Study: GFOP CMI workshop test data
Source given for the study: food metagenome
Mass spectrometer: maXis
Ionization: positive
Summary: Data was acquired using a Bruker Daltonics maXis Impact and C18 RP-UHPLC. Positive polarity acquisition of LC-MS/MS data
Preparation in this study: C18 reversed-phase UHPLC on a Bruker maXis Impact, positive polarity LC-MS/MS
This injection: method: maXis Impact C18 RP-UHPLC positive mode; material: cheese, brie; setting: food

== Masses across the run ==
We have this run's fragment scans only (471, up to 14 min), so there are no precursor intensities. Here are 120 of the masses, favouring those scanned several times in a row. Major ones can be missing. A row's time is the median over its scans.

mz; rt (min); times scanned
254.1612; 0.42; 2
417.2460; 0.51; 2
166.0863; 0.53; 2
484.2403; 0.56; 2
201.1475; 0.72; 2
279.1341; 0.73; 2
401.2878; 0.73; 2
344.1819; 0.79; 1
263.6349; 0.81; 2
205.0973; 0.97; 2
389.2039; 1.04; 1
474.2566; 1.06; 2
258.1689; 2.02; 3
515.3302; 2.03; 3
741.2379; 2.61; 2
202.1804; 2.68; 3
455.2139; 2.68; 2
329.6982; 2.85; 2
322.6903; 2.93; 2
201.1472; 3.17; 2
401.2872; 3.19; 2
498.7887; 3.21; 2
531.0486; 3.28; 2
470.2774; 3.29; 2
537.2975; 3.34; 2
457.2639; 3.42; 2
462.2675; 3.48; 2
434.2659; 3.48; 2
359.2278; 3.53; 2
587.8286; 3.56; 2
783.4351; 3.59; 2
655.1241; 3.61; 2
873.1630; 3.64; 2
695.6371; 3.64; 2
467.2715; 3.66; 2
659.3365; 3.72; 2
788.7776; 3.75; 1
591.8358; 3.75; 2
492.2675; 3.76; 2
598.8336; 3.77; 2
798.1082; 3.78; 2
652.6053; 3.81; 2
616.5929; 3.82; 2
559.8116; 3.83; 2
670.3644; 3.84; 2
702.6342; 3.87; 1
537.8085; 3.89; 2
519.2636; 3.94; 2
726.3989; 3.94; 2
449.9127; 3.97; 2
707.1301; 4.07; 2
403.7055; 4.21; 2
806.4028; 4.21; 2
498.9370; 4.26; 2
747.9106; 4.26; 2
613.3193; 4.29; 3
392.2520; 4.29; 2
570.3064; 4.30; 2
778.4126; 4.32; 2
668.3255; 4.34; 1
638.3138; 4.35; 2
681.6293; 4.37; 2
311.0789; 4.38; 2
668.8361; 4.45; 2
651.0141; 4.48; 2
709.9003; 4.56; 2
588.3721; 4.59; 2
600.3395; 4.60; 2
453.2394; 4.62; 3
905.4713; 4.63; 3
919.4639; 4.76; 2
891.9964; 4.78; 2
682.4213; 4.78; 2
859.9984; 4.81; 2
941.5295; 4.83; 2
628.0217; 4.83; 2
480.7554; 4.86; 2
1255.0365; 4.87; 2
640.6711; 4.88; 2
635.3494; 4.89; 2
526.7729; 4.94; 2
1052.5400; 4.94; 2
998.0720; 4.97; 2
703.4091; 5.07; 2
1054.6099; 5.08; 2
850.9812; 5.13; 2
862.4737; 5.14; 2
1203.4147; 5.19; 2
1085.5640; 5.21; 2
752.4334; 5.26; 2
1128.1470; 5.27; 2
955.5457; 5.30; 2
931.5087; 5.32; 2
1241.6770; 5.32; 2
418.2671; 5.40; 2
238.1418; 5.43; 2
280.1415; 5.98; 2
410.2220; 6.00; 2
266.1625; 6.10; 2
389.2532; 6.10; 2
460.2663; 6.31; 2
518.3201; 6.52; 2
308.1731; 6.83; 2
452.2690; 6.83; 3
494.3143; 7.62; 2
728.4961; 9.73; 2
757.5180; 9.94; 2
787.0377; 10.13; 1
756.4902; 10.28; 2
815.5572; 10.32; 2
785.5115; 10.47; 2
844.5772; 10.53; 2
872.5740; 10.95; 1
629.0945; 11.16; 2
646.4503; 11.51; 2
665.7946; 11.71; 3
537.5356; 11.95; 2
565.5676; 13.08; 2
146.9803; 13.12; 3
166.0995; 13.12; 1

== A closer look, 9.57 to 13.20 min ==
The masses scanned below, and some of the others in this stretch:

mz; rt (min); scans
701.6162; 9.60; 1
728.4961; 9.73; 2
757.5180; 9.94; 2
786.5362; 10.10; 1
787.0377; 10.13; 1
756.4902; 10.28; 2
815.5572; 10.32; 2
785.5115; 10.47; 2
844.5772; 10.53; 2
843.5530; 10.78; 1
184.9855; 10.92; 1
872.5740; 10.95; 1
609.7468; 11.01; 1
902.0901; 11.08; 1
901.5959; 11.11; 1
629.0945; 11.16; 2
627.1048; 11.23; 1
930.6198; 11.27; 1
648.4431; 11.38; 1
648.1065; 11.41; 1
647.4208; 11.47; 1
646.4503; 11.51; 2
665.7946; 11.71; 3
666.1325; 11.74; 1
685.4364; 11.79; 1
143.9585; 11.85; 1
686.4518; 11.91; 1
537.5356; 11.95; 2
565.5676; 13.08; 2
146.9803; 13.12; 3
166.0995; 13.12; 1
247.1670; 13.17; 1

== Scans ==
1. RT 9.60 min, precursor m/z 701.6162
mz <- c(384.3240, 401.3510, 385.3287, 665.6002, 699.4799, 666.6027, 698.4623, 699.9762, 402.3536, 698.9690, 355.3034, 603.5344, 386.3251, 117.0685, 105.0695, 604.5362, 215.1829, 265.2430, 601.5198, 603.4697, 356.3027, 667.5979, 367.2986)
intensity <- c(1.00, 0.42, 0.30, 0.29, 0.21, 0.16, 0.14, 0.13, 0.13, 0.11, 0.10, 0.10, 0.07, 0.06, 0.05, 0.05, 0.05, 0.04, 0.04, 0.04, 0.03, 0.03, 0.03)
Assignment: Ion formula probably C44H81N2O4+. Confidence 0.67. Class: Fatty Acyls.
Chance of each structure for C44H80N2O4 [M+H]+: 28% CCCCCCC(O)CCCCCCCCCCC(=O)NCc1cccc(CNC(=O)CCCCCCCCCCC(O)CCCCCC)c1; 17% CCCCCCC(O)CCCCCCCCCCC(=O)NCc1ccc(CNC(=O)CCCCCCCCCCC(O)CCCCCC)cc1; 3% CCCCCCCC(O)CCCCCCCCCC(=O)NCc1cccc(CNC(=O)CCCCCCCCCC(O)CCCCCCC)c1; 52% something else
Annotated peaks: 105.0695 C8H9+; 384.3240 C26H42NO+; 386.3251 C22H44NO4+; 401.3510 C26H45N2O+; 603.5344 C39H71O4+ (loss of C5H10N2); 665.6002 C44H77N2O2+ (loss of 2 H2O); 666.6027 C44H78N2O2+•

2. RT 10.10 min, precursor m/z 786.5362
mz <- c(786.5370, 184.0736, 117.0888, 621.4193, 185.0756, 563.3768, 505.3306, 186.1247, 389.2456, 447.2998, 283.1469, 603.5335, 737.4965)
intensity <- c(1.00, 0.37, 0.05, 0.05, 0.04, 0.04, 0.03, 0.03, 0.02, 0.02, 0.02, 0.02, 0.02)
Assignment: Ion formula probably C44H78NNaO7P+. This ion alone may not settle the call. Confidence 0.54.
Annotated peaks: 186.1247 C11H17NNa+; 786.5370 C44H78NNaO7P+ precursor

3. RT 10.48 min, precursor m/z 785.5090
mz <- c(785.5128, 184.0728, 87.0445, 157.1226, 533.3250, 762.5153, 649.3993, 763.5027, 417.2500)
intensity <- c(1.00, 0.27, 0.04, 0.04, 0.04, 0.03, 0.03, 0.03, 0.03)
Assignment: Small ions: 157.1226 C9H17O2+, 87.0445 C4H7O2+. No confident formula. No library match.

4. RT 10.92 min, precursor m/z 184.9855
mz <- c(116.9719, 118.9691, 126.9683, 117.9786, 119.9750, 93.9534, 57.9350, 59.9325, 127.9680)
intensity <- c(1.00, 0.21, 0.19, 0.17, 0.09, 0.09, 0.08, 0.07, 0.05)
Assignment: Likely inorganic or metal-containing ion. Confidence 0.80.

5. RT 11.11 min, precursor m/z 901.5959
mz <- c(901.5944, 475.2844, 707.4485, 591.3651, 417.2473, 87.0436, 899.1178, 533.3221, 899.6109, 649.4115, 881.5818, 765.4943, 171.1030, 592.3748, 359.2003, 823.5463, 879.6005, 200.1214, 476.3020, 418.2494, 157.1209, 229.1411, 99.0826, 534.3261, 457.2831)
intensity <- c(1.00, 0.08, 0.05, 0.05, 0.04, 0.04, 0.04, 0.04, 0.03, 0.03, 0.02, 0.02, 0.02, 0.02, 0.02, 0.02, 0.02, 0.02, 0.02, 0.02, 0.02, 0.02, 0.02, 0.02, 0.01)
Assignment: Mass differences fit C6H6 to 823.5463. Small ions: 87.0436 C4H7O2+. No confident formula. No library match.

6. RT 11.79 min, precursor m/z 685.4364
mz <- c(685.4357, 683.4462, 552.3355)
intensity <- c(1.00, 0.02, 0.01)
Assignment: Ion formula probably C42H63NaO4P+. This ion alone may not settle the call.

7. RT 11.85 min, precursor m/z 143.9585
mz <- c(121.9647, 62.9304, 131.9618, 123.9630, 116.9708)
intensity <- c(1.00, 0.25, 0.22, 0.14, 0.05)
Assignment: Likely inorganic or metal-containing ion. Confidence 0.80.

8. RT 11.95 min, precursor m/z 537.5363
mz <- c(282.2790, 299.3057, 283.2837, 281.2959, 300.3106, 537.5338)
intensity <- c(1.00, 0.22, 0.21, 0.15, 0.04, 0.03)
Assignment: [M+H]+ of C34H68N2O2; a weak lead is N-[2-(hexadecanoylamino)ethyl]hexadecanamide, CCCCCCCCCCCCCCCC(=O)NCCNC(=O)CCCCCCCCCCCCCCC or something close to it. Confidence 0.68. Class: Fatty Acyls.
Annotated peaks: 281.2959 C18H37N2+; 282.2790 C18H36NO+; 299.3057 C18H39N2O+; 537.5338 C34H69N2O2+ precursor

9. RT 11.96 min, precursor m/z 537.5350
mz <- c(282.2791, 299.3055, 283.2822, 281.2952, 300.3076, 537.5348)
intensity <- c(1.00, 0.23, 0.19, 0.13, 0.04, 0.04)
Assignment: [M+H]+ of C34H68N2O2; a weak lead is N-[2-(hexadecanoylamino)ethyl]hexadecanamide, CCCCCCCCCCCCCCCC(=O)NCCNC(=O)CCCCCCCCCCCCCCC or something close to it. Confidence 0.68. Class: Fatty Acyls.
Annotated peaks: 281.2952 C18H37N2+; 282.2791 C18H36NO+; 299.3055 C18H39N2O+; 537.5348 C34H69N2O2+ precursor

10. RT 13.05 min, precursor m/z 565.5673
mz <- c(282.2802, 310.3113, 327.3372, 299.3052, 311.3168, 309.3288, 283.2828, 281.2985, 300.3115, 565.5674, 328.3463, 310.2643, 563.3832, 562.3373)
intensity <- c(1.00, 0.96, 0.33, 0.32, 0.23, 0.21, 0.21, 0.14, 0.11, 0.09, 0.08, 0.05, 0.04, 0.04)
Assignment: Likely N-[2-(hexadecanoylamino)ethyl]octadecanamide, CCCCCCCCCCCCCCCCCC(=O)NCCNC(=O)CCCCCCCCCCCCCCC or a close isomer (C36H72N2O2, [M+H]+). Confidence 0.73. Class: Fatty Acyls.
Annotated peaks: 282.2802 C18H36NO+; 299.3052 C18H39N2O+; 310.3113 C20H40NO+; 327.3372 C20H43N2O+; 565.5674 C36H73N2O2+ precursor

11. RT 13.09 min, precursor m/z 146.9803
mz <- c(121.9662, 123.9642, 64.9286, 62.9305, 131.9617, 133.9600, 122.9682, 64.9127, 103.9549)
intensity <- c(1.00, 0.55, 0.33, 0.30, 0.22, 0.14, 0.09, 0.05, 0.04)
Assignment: Likely inorganic or metal-containing ion. Confidence 0.80.

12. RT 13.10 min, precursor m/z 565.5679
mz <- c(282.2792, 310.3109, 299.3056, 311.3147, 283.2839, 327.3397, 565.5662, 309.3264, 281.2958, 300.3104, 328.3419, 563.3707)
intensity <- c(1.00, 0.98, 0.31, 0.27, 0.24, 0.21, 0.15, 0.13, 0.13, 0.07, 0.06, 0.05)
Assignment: Likely N-[2-(hexadecanoylamino)ethyl]octadecanamide, CCCCCCCCCCCCCCCCCC(=O)NCCNC(=O)CCCCCCCCCCCCCCC or a close isomer (C36H72N2O2, [M+H]+). Confidence 0.73. Class: Fatty Acyls.
Annotated peaks: 281.2958 C18H37N2+; 282.2792 C18H36NO+; 299.3056 C18H39N2O+; 309.3264 C20H41N2+; 310.3109 C20H40NO+; 565.5662 C36H73N2O2+ precursor

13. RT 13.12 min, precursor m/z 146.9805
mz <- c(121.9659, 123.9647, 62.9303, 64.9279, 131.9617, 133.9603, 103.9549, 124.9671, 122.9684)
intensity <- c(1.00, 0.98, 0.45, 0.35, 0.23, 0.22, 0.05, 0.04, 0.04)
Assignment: Likely inorganic or metal-containing ion. Confidence 0.80.

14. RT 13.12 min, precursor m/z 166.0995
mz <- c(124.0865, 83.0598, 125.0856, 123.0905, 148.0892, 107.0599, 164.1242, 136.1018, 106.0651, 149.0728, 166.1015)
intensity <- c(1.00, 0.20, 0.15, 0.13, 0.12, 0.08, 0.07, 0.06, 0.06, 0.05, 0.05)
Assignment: Mass differences fit H2O to 148.0892. No confident formula. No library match.

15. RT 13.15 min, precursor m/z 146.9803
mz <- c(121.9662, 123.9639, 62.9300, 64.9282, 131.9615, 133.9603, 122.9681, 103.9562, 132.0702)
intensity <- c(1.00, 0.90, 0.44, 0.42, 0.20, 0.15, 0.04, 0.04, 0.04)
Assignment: Likely inorganic or metal-containing ion. Confidence 0.80.

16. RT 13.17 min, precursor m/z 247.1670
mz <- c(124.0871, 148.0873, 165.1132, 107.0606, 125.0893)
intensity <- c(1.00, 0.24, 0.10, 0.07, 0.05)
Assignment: Ion formula probably C12H19N6+. Confidence 0.74.
Annotated peaks: 107.0606 C6H7N2+; 124.0871 C6H10N3+; 148.0873 C8H10N3+ (loss of C4H9N3); 165.1132 C8H13N4+ (loss of C4H6N2)

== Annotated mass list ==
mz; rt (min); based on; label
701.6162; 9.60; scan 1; tentatively C44H81N2O4+
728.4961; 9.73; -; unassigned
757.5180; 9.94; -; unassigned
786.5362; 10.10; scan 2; tentatively C44H78NNaO7P+
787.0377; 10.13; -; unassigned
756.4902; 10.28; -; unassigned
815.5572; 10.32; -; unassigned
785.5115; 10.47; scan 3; unassigned
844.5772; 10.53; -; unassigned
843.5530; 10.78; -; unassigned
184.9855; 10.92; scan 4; probably an inorganic or metal-containing ion
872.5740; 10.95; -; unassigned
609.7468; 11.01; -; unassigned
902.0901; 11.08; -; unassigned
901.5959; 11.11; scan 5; unassigned
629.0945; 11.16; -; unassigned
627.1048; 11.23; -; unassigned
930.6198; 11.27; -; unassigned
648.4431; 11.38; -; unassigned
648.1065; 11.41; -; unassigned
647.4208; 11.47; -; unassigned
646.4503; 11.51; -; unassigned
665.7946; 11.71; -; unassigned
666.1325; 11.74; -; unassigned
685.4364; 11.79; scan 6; tentatively C42H63NaO4P+
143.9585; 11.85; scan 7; probably an inorganic or metal-containing ion
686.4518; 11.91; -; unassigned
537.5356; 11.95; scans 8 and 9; tentatively N-[2-(hexadecanoylamino)ethyl]hexadecanamide or an isomer, C34H68N2O2 [M+H]+, usually a lab contaminant
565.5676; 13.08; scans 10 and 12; likely N-[2-(hexadecanoylamino)ethyl]octadecanamide or an isomer, C36H72N2O2 [M+H]+, usually a lab contaminant
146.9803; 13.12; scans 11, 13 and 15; probably an inorganic or metal-containing ion
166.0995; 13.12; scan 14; unassigned
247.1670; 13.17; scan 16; tentatively C12H19N6+